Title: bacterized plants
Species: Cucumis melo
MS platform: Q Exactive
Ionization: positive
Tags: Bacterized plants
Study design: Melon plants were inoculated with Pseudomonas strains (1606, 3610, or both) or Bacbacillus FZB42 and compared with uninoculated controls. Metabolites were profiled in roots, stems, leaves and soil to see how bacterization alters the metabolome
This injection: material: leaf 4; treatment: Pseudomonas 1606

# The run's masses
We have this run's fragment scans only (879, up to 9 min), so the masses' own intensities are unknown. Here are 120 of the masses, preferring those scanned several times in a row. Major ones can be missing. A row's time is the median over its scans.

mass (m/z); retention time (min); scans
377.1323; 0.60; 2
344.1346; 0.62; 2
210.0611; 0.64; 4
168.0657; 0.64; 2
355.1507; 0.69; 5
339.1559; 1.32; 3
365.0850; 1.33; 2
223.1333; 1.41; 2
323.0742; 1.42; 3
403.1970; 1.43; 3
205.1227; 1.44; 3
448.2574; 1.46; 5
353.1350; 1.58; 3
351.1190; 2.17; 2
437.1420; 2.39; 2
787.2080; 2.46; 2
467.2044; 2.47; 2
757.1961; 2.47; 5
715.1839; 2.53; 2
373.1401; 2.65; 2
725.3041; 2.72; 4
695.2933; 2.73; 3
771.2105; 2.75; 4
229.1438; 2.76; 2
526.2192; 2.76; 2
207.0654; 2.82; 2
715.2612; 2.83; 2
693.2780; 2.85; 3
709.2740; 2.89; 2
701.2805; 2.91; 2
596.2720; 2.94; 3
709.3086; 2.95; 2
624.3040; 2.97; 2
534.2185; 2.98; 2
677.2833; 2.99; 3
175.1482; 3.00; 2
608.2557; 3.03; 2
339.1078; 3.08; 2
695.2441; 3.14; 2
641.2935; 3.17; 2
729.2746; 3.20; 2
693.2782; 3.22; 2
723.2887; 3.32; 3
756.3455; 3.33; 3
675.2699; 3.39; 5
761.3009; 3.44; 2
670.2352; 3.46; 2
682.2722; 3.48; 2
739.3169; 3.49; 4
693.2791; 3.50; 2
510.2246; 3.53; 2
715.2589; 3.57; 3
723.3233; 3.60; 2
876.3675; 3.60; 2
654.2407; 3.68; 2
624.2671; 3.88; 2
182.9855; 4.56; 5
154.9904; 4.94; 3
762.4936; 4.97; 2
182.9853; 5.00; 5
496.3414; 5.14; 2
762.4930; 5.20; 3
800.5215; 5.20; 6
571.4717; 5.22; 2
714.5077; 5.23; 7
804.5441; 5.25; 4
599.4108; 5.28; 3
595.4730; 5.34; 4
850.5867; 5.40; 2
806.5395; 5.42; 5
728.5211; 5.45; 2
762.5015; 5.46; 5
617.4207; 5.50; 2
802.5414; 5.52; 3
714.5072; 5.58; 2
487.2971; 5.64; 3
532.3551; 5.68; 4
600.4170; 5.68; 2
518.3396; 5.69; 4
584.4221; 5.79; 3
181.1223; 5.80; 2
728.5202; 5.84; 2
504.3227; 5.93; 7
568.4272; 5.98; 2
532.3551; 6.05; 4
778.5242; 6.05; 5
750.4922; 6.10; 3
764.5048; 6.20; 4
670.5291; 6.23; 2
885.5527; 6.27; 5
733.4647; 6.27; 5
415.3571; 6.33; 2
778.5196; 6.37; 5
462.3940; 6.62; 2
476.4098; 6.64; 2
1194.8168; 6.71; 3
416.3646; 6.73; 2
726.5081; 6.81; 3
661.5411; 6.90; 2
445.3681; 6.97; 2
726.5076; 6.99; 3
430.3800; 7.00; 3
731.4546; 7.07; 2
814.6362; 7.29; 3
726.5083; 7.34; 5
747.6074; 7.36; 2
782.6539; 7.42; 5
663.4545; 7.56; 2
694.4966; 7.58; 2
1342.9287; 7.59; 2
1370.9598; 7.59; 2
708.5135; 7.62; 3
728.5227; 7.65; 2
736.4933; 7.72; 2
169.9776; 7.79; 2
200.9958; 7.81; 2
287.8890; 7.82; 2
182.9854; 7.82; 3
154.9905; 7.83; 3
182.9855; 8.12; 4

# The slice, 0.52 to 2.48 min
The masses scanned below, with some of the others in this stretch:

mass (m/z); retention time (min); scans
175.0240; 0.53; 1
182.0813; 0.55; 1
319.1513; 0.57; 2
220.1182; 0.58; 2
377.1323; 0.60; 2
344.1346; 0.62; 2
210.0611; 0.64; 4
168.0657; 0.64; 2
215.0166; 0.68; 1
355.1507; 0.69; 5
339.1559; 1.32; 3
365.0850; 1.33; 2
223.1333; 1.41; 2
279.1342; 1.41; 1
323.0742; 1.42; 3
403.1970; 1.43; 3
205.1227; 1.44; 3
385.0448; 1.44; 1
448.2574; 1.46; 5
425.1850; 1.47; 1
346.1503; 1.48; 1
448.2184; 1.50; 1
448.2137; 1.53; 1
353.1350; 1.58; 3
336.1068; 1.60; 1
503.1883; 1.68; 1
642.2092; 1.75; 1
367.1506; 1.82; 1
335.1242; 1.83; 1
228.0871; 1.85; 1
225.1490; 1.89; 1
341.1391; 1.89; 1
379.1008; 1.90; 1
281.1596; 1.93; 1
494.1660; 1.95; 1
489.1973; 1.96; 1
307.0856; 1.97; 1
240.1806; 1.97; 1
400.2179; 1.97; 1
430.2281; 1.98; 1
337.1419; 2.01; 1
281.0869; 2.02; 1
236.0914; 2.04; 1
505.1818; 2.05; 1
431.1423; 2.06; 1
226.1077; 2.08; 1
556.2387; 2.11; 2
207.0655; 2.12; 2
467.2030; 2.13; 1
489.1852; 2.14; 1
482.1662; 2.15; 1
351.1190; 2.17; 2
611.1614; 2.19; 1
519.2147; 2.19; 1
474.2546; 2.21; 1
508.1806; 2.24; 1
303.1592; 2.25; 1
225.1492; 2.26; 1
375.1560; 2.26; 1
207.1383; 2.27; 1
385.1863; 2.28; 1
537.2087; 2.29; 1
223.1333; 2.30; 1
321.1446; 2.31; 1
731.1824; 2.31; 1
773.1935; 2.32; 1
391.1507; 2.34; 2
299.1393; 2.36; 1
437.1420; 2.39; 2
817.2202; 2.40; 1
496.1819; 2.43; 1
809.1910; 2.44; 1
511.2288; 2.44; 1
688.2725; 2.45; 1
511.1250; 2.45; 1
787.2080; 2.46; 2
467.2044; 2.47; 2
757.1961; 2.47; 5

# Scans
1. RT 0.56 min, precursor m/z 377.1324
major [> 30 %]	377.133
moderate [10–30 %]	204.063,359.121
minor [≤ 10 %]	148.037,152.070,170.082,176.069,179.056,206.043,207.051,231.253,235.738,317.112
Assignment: Formula C16H22N2O7 ([M+Na]+), rings plus double bonds: 7. No structure assigned.
Fragment ions:
- 377.133 = precursor
- 359.121 = C16H20N2NaO6+ loss of H2O
- 317.112 = C14H18N2NaO5+ loss of C2H4O2
- 207.051 = C7H11O7+
- 206.043 = C8H9NNaO4+
- 204.063 = C9H11NNaO3+
- 179.056 = C6H11O6+
- 176.069 = C8H11NNaO2+
- 170.082 = C8H12NO3+
- 152.070 = C8H10NO2+
- 148.037 = C6H7NNaO2+

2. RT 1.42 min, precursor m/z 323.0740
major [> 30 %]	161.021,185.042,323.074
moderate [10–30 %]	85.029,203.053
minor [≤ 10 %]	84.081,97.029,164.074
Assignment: Likely formula C13H16O8 ([M+Na]+, ion C13H16NaO8+). Class: Organooxygen compounds.
Fragment ions:
- 323.074 = precursor
- 203.053 = C6H12NaO6+
- 185.042 = C6H10NaO5+
- 161.021 = C7H6NaO3+
- 97.029 = C5H5O2+
- 85.029 = C4H5O2+
Possible structures for C13H16O8 [M+Na]+ (probability):
- Benzoic acid + 1O, O-Hex, O=C(O)c1ccccc1OC1OC(CO)C(O)C(O)C1O: 10%
- glucosyl salicylate, O=C(OC1OC(CO)C(O)C(O)C1O)c1ccccc1O: 7%
- something else: 83%

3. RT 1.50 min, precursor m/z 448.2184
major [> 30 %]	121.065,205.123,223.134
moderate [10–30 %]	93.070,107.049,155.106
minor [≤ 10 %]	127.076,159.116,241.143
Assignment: Formula C20H30O10 ([M+NH4]+), rings plus double bonds: 6. No structure assigned.
Fragment ions:
- 241.143 = C13H21O4+
- 223.134 = C13H19O3+
- 205.123 = C13H17O2+
- 159.116 = C12H15+
- 155.106 = C9H15O2+
- 127.076 = C7H11O2+
- 121.065 = C8H9O+
- 107.049 = C7H7O+
- 93.070 = C7H9+

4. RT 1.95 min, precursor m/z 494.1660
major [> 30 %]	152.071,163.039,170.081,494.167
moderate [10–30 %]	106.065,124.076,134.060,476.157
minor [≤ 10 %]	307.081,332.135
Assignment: Ion formula C23H28NO11+; adduct and structure open.
Fragment ions:
- 494.167 = precursor
- 476.157 = C23H26NO10+ loss of H2O
- 332.135 = C14H22NO8+
- 307.081 = C15H15O7+
- 170.081 = C8H12NO3+
- 163.039 = C9H7O3+
- 152.071 = C8H10NO2+
- 134.060 = C8H8NO+
- 124.076 = C7H10NO+
- 106.065 = C7H8N+

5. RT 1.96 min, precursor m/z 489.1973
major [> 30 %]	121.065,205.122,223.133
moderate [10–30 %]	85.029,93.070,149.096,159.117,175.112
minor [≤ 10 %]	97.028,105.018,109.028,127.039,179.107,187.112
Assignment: Ion formula C22H33O12+; adduct and structure open.
Fragment ions:
- 223.133 = C13H19O3+
- 205.122 = C13H17O2+
- 187.112 = C13H15O+
- 179.107 = C11H15O2+
- 175.112 = C12H15O+
- 159.117 = C12H15+
- 149.096 = C10H13O+
- 127.039 = C6H7O3+
- 121.065 = C8H9O+
- 109.028 = C6H5O2+
- 105.018 = C3H5O4+
- 97.028 = C5H5O2+
- 93.070 = C7H9+
- 85.029 = C4H5O2+

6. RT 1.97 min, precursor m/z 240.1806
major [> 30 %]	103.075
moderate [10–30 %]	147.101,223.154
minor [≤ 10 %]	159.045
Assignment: [M+NH4]+ of C10H22O5: Tetraglyme, COCCOCCOCCOCCOC. Class: Organooxygen compounds.
Fragment ions:
- 223.154 = C10H23O5+ loss of NH3
- 147.101 = C7H15O3+
- 103.075 = C5H11O2+
Possible structures for C10H22O5 [M+NH4]+ (probability):
- Tetraglyme, COCCOCCOCCOCCOC: 97%
- something else: 3%

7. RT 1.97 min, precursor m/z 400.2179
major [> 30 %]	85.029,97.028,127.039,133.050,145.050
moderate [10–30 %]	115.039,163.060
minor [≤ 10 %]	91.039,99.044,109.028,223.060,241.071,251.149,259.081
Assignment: Likely formula C16H30O10 ([M+NH4]+, ion C16H34NO10+). Class: Fatty Acyls.
Fragment ions:
- 251.149 = C11H23O6+
- 163.060 = C6H11O5+
- 145.050 = C6H9O4+
- 133.050 = C5H9O4+
- 127.039 = C6H7O3+
- 115.039 = C5H7O3+
- 109.028 = C6H5O2+
- 99.044 = C5H7O2+
- 97.028 = C5H5O2+
- 91.039 = C3H7O3+
- 85.029 = C4H5O2+
Possible structures for C16H30O10 [M+NH4]+ (probability):
- CC(C)CCOC1OC(COC2OCC(O)C(O)C2O)C(O)C(O)C1O: 13%
- CCCCCOC1OC(COC2OCC(O)C(O)C2O)C(O)C(O)C1O (in silico): 7%
- something else: 80%

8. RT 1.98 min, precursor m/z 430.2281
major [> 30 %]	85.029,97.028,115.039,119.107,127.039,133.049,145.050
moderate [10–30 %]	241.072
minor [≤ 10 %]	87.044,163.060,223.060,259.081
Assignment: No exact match. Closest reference: 3-Hexenylvicianoside, CCC=CCCOC1OC(COC2OCC(O)C(O)C2O)C(O)C(O)C1O ([M+NH4]+ 412.2177), shifted by +18.0106 (+H2O). (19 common, 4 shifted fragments) Ion formula C17H36NO11+. The scaffold is a hypothesis.
Fragment ions:
- 223.060 = C11H11O5+
- 163.060 = C6H11O5+
- 145.050 = C6H9O4+
- 133.049 = C5H9O4+
- 127.039 = C6H7O3+
- 119.107 = C6H15O2+
- 115.039 = C5H7O3+
- 97.028 = C5H5O2+
- 87.044 = C4H7O2+
- 85.029 = C4H5O2+

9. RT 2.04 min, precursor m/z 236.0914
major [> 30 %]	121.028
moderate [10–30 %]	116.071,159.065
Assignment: Likely formula C12H13NO4 ([M+H]+, ion C12H14NO4+).
Fragment ions:
- 159.065 = C7H11O4+ loss of C5H3N
- 121.028 = C7H5O2+
- 116.071 = C5H10NO2+

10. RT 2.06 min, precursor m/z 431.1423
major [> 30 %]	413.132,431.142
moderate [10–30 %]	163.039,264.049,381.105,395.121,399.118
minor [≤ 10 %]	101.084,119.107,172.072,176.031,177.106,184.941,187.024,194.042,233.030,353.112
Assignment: Losses from the precursor: H2O to 413.132, 2 H2O to 395.121. Candidate ion formulas, none certain: C19H24N2NaO8+ 0.60. Top candidate: [M+Na]+ of C19H24N2O8. Assuming C19H24N2NaO8+: fragments: 413.132 C19H22N2NaO7+, 399.118 C18H20N2NaO7+, 353.112 C17H18N2NaO5+, 264.049 C10H11NNaO6+, 233.030 C8H9O8+, 194.042 C7H9NNaO4+, 187.024 C7H7O6+, 176.031 C7H7NNaO3+, 163.039 C9H7O3+, 119.107 C6H15O2+.

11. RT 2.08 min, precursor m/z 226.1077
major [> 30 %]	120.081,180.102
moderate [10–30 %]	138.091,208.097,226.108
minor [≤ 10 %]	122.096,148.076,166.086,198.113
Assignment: Likely formula C11H15NO4 ([M+H]+, ion C11H16NO4+).
Fragment ions:
- 226.108 = precursor
- 208.097 = C11H14NO3+ loss of H2O
- 198.113 = C10H16NO3+ loss of CO
- 180.102 = C10H14NO2+ loss of CH2O2
- 166.086 = C9H12NO2+ loss of C2H4O2
- 148.076 = C9H10NO+ loss of C2H6O3
- 138.091 = C8H12NO+ loss of C3H4O3
- 122.096 = C8H12N+
- 120.081 = C8H10N+

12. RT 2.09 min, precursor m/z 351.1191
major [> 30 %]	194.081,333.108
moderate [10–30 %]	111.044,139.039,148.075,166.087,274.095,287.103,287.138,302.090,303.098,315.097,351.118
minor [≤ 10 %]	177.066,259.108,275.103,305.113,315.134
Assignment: Ion formula C16H19N2O7+; adduct and structure open.
Fragment ions:
- 351.118 = precursor
- 333.108 = C16H17N2O6+ loss of H2O
- 315.097 = C16H15N2O5+ loss of 2 H2O
- 305.113 = C15H17N2O5+ loss of CH2O2
- 303.098 = C15H15N2O5+ loss of CH4O2
- 302.090 = C15H14N2O5+•
- 287.103 = C15H15N2O4+ loss of CH2O2 + H2O
- 275.103 = C14H15N2O4+ loss of C2H4O3
- 274.095 = C14H14N2O4+•
- 259.108 = C14H15N2O3+ loss of C2H4O4
- 194.081 = C10H12NO3+
- 177.066 = C9H9N2O2+
- 166.087 = C9H12NO2+
- 148.075 = C9H10NO+
- 139.039 = C7H7O3+
- 111.044 = C6H7O2+

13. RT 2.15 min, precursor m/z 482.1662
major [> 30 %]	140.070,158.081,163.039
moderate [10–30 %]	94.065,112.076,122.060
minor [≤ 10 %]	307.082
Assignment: Ion formula C22H28NO11+; adduct and structure open.
Fragment ions:
- 307.082 = C15H15O7+
- 163.039 = C9H7O3+
- 158.081 = C7H12NO3+
- 140.070 = C7H10NO2+
- 122.060 = C7H8NO+
- 112.076 = C6H10NO+
- 94.065 = C6H8N+

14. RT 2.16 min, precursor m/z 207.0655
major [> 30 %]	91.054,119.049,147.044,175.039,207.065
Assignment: Ion formula C11H11O4+; adduct and structure open. Class: Cinnamic acids and derivatives.
Fragment ions:
- 207.065 = precursor
- 175.039 = C10H7O3+ loss of CH4O
- 147.044 = C9H7O2+ loss of C2H4O2
- 119.049 = C8H7O+ loss of C3H4O3
- 91.054 = C7H7+

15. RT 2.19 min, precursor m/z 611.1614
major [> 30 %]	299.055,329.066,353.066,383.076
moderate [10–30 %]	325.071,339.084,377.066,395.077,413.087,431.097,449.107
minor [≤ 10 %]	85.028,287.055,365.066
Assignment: Ion formula C27H31O16+; adduct and structure open. Class: Flavonoids.
Fragment ions:
- 449.107 = C21H21O11+
- 431.097 = C21H19O10+
- 413.087 = C21H17O9+
- 383.076 = C20H15O8+
- 353.066 = C19H13O7+
- 329.066 = C17H13O7+
- 325.071 = C18H13O6+
- 299.055 = C16H11O6+
- 287.055 = C15H11O6+
- 85.028 = C4H5O2+

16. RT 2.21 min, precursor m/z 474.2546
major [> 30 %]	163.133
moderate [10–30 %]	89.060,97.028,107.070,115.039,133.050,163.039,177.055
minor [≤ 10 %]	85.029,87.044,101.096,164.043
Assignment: Likely formula C19H36O12 ([M+NH4]+, ion C19H40NO12+). Class: Organooxygen compounds.
Fragment ions:
- 177.055 = C10H9O3+
- 163.133 = C8H19O3+
- 163.039 = C9H7O3+
- 133.050 = C5H9O4+
- 115.039 = C5H7O3+
- 107.070 = C4H11O3+
- 101.096 = C6H13O+
- 97.028 = C5H5O2+
- 89.060 = C4H9O2+
- 87.044 = C4H7O2+
- 85.029 = C4H5O2+

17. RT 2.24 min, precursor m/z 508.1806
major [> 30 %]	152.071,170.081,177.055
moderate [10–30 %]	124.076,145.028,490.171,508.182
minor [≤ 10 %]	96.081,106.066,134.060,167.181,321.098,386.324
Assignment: Likely formula C24H29NO11 ([M+H]+, ion C24H30NO11+).
Fragment ions:
- 508.182 = precursor
- 490.171 = C24H28NO10+ loss of H2O
- 321.098 = C16H17O7+
- 177.055 = C10H9O3+
- 170.081 = C8H12NO3+
- 152.071 = C8H10NO2+
- 145.028 = C9H5O2+
- 134.060 = C8H8NO+
- 124.076 = C7H10NO+
- 106.066 = C7H8N+
- 96.081 = C6H10N+
Possible structures for C24H29NO11 [M+H]+ (probability):
- COc1cc(C=CC(=O)OCC2OC(OCc3cnc(C)c(O)c3CO)C(O)C(O)C2O)ccc1O (in silico): 17%
- something else: 83%

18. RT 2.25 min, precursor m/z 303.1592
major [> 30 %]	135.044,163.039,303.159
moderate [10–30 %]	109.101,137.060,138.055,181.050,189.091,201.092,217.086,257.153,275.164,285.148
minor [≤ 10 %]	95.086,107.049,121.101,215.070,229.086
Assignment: Ion formula C18H23O4+; adduct and structure open.
Fragment ions:
- 303.159 = precursor
- 285.148 = C18H21O3+ loss of H2O
- 275.164 = C17H23O3+ loss of CO
- 257.153 = C17H21O2+ loss of CH2O2
- 229.086 = C14H13O3+ loss of C4H10O
- 217.086 = C13H13O3+ loss of C5H10O
- 215.070 = C13H11O3+ loss of C5H12O
- 201.092 = C13H13O2+
- 189.091 = C12H13O2+
- 181.050 = C9H9O4+
- 163.039 = C9H7O3+
- 137.060 = C8H9O2+
- 135.044 = C8H7O2+
- 121.101 = C9H13+
- 109.101 = C8H13+
- 107.049 = C7H7O+
- 95.086 = C7H11+

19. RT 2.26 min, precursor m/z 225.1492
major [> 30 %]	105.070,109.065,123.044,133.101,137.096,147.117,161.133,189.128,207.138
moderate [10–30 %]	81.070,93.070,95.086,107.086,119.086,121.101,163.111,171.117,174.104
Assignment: Ion formula C13H21O3+; adduct and structure open.
Fragment ions:
- 207.138 = C13H19O2+ loss of H2O
- 189.128 = C13H17O+ loss of 2 H2O
- 174.104 = C12H14O+•
- 171.117 = C13H15+ loss of 3 H2O
- 163.111 = C11H15O+ loss of C2H6O2
- 161.133 = C12H17+ loss of CH2O2 + H2O
- 147.117 = C11H15+ loss of C2H6O3
- 137.096 = C9H13O+ loss of C4H8O2
- 133.101 = C10H13+ loss of C3H8O3
- 123.044 = C7H7O2+
- 121.101 = C9H13+
- 119.086 = C9H11+
- 109.065 = C7H9O+
- 107.086 = C8H11+
- 105.070 = C8H9+
- 95.086 = C7H11+
- 93.070 = C7H9+
- 81.070 = C6H9+

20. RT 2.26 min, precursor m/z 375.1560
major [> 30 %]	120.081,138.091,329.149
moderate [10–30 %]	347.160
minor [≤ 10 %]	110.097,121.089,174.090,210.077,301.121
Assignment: Likely formula C19H22N2O6 ([M+H]+, ion C19H23N2O6+).
Fragment ions:
- 347.160 = C18H23N2O5+ loss of CO
- 329.149 = C18H21N2O4+ loss of CH2O2
- 210.077 = C10H12NO4+
- 138.091 = C8H12NO+
- 120.081 = C8H10N+
- 110.097 = C7H12N+

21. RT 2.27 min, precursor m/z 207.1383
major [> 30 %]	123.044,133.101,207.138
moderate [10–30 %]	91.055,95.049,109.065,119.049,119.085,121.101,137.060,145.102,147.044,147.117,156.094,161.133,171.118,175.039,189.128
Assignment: Ion formula C13H19O2+; adduct and structure open.
Fragment ions:
- 207.138 = precursor
- 189.128 = C13H17O+ loss of H2O
- 171.118 = C13H15+ loss of 2 H2O
- 161.133 = C12H17+ loss of CH2O2
- 156.094 = C12H12+•
- 147.117 = C11H15+ loss of C2H4O2
- 145.102 = C11H13+ loss of C2H6O2
- 137.060 = C8H9O2+ loss of C5H10
- 133.101 = C10H13+ loss of C3H6O2
- 123.044 = C7H7O2+ loss of C6H12
- 121.101 = C9H13+ loss of C4H6O2
- 119.085 = C9H11+ loss of C4H8O2
- 119.049 = C8H7O+ loss of C5H12O
- 109.065 = C7H9O+ loss of C6H10O
- 95.049 = C6H7O+
- 91.055 = C7H7+

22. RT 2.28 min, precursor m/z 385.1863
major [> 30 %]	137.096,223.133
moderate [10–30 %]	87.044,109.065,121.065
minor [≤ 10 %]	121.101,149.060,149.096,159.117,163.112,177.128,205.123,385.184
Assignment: Likely formula C19H28O8 ([M+H]+, ion C19H29O8+).
Fragment ions:
- 385.184 = precursor
- 223.133 = C13H19O3+
- 205.123 = C13H17O2+
- 177.128 = C12H17O+
- 163.112 = C11H15O+
- 159.117 = C12H15+
- 149.096 = C10H13O+
- 149.060 = C9H9O2+
- 137.096 = C9H13O+
- 121.101 = C9H13+
- 121.065 = C8H9O+
- 109.065 = C7H9O+
- 87.044 = C4H7O2+
Possible structures for C19H28O8 [M+H]+ (probability):
- CC1=CC(=O)CC(C)(C)C1C=CC(=O)COC1OC(CO)C(O)C(O)C1O (in silico): 10%
- Excoecarioside B, CC1C=CC2(O1)C(COC1OC(CO)C(O)C(O)C1O)=CC(=O)CC2(C)C: 7%
- something else: 83%

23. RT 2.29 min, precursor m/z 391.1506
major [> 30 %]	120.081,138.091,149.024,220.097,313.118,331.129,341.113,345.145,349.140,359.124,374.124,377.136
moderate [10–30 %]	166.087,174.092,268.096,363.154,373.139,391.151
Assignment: Likely formula C19H22N2O7 ([M+H]+, ion C19H23N2O7+).
Fragment ions:
- 391.151 = precursor
- 377.136 = C18H21N2O7+ loss of CH2
- 374.124 = C19H20NO7+ loss of NH3
- 373.139 = C19H21N2O6+ loss of H2O
- 363.154 = C18H23N2O6+ loss of CO
- 359.124 = C18H19N2O6+ loss of CH4O
- 349.140 = C17H21N2O6+ loss of C2H2O
- 345.145 = C18H21N2O5+ loss of CH2O2
- 341.113 = C18H17N2O5+
- 331.129 = C17H19N2O5+ loss of C2H4O2
- 313.118 = C17H17N2O4+ loss of C2H6O3
- 268.096 = C16H14NO3+
- 220.097 = C12H14NO3+
- 174.092 = C11H12NO+
- 166.087 = C9H12NO2+
- 149.024 = C8H5O3+
- 138.091 = C8H12NO+
- 120.081 = C8H10N+

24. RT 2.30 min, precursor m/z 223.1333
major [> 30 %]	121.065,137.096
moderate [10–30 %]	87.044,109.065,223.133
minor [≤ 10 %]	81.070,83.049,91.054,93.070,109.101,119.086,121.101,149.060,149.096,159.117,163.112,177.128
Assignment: Ion formula C13H19O3+; adduct and structure open.
Fragment ions:
- 223.133 = precursor
- 177.128 = C12H17O+ loss of CH2O2
- 163.112 = C11H15O+ loss of C2H4O2
- 159.117 = C12H15+ loss of CH2O2 + H2O
- 149.096 = C10H13O+ loss of C3H6O2
- 149.060 = C9H9O2+ loss of C4H10O
- 137.096 = C9H13O+ loss of C4H6O2
- 121.101 = C9H13+
- 121.065 = C8H9O+
- 119.086 = C9H11+
- 109.101 = C8H13+
- 109.065 = C7H9O+
- 93.070 = C7H9+
- 91.054 = C7H7+
- 87.044 = C4H7O2+
- 83.049 = C5H7O+
- 81.070 = C6H9+

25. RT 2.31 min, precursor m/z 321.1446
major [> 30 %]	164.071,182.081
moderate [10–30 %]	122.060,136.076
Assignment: Ion formula C16H21N2O5+; adduct and structure open.
Fragment ions:
- 182.081 = C9H12NO3+
- 164.071 = C9H10NO2+
- 136.076 = C8H10NO+
- 122.060 = C7H8NO+

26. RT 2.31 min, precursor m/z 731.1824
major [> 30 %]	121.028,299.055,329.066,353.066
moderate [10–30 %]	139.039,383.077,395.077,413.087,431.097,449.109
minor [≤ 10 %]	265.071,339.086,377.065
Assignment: Likely formula C34H34O18 ([M+H]+, ion C34H35O18+). Class: Flavonoids.
Fragment ions:
- 449.109 = C21H21O11+
- 431.097 = C21H19O10+
- 413.087 = C21H17O9+
- 395.077 = C21H15O8+
- 383.077 = C20H15O8+
- 377.065 = C21H13O7+
- 353.066 = C19H13O7+
- 339.086 = C19H15O6+
- 329.066 = C17H13O7+
- 299.055 = C16H11O6+
- 265.071 = C13H13O6+
- 139.039 = C7H7O3+
- 121.028 = C7H5O2+

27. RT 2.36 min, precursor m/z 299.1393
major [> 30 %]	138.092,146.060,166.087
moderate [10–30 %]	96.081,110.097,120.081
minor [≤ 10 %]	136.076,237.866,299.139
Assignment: Ion formula C17H19N2O3+; adduct and structure open.
Fragment ions:
- 299.139 = precursor
- 166.087 = C9H12NO2+
- 146.060 = C9H8NO+
- 138.092 = C8H12NO+
- 136.076 = C8H10NO+
- 120.081 = C8H10N+
- 110.097 = C7H12N+
- 96.081 = C6H10N+

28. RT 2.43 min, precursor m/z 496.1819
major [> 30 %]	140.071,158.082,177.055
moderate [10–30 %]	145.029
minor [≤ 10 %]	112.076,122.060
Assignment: Ion formula probably C23H30NO11+.
Fragment ions:
- 177.055 = C10H9O3+
- 158.082 = C7H12NO3+
- 145.029 = C9H5O2+

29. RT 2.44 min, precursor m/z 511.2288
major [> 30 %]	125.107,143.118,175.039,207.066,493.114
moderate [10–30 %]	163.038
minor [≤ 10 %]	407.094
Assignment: Likely formula C24H34N2O10 ([M+H]+, ion C24H35N2O10+).
Fragment ions:
- 207.066 = C11H11O4+
- 175.039 = C10H7O3+
- 163.038 = C9H7O3+
- 143.118 = C7H15N2O+
- 125.107 = C7H13N2+

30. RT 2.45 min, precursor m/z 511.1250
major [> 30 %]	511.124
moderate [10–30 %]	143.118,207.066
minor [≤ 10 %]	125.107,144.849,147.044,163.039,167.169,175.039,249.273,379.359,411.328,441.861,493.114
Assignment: Losses from the precursor: H2O to 493.114. Low-mass fragments fit 143.118 C7H15N2O+, 125.107 C7H13N2+. Candidate ion formulas, none certain: C27H19N4O7+ 0.12.

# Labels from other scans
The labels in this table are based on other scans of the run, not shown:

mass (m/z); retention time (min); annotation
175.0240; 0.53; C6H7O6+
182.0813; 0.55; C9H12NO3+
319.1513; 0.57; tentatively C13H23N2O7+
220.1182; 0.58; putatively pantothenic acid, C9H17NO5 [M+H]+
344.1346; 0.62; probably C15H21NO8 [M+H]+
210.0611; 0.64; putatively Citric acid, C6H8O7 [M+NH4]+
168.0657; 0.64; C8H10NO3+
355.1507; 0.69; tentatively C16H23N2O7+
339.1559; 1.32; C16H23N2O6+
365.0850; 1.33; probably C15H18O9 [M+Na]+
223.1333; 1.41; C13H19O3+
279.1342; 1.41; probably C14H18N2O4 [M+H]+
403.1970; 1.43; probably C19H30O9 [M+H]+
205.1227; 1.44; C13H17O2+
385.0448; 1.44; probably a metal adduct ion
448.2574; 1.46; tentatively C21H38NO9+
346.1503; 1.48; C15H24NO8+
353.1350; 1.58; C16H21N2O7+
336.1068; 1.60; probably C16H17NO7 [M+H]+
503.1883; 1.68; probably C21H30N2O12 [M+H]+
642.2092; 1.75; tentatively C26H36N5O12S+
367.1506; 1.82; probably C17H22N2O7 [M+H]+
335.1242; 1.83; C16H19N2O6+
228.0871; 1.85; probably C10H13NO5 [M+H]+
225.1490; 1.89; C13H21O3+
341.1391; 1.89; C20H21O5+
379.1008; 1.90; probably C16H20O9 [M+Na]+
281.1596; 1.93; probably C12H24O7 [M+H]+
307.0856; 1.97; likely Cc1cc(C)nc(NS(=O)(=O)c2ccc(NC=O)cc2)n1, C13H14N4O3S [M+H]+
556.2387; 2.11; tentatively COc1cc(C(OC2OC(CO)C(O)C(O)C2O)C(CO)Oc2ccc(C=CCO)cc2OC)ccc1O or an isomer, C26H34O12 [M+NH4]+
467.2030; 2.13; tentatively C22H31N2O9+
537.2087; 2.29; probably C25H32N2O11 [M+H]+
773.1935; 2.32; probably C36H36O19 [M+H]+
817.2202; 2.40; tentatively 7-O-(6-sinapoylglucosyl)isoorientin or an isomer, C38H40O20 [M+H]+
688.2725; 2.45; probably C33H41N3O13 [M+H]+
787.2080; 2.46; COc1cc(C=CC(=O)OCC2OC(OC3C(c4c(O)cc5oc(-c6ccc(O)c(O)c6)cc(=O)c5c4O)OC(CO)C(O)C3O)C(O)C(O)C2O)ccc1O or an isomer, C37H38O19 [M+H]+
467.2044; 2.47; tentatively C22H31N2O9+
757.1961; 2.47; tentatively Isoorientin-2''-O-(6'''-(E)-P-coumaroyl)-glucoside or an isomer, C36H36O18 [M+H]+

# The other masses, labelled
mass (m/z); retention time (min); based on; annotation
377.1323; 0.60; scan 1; probably C16H22N2O7 [M+Na]+
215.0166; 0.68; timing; probably [M+Na]+ of the molecule that gives 210.0611 (putatively Citric acid)
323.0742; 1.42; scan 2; probably C13H16O8 [M+Na]+
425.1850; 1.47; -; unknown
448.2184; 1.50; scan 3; probably C20H30O10 [M+NH4]+
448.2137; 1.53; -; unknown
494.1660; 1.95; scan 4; C23H28NO11+
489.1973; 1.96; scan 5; C22H33O12+
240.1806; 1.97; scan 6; Tetraglyme, C10H22O5 [M+NH4]+, usually a lab contaminant
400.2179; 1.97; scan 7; probably C16H30O10 [M+NH4]+
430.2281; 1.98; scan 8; C17H36NO11+
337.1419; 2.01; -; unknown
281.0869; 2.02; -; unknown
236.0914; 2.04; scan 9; probably C12H13NO4 [M+H]+
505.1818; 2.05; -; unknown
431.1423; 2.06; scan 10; unknown
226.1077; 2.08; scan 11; probably C11H15NO4 [M+H]+
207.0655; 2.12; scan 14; C11H11O4+
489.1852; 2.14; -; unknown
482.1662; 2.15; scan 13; C22H28NO11+
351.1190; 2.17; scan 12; C16H19N2O7+
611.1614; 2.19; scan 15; C27H31O16+
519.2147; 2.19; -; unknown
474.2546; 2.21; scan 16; probably C19H36O12 [M+NH4]+
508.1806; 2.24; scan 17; probably C24H29NO11 [M+H]+
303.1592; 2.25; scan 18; C18H23O4+
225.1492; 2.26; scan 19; C13H21O3+
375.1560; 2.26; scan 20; probably C19H22N2O6 [M+H]+
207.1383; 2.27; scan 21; C13H19O2+
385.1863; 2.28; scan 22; probably C19H28O8 [M+H]+
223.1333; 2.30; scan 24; C13H19O3+
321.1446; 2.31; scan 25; C16H21N2O5+
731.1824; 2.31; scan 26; probably C34H34O18 [M+H]+
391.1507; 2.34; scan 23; probably C19H22N2O7 [M+H]+
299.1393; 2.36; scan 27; C17H19N2O3+
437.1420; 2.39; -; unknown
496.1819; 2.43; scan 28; tentatively C23H30NO11+
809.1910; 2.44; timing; probably [M+Na]+ of the molecule that gives 787.2080 (C37H38O19)
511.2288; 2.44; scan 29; probably C24H34N2O10 [M+H]+
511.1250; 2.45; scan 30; unknown

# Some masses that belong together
- At 0.64 min, 2 masses probably come from one molecule, putatively Citric acid (C6H8O7): 210.0611 [M+NH4]+ and 215.0166 [M+Na]+.
- At 2.46 min, 2 masses probably come from one molecule, COc1cc(C=CC(=O)OCC2OC(OC3C(c4c(O)cc5oc(-c6ccc(O)c(O)c6)cc(=O)c5c4O)OC(CO)C(O)C3O)C(O)C(O)C2O)ccc1O or an isomer (C37H38O19): 787.2080 [M+H]+ and 809.1910 [M+Na]+.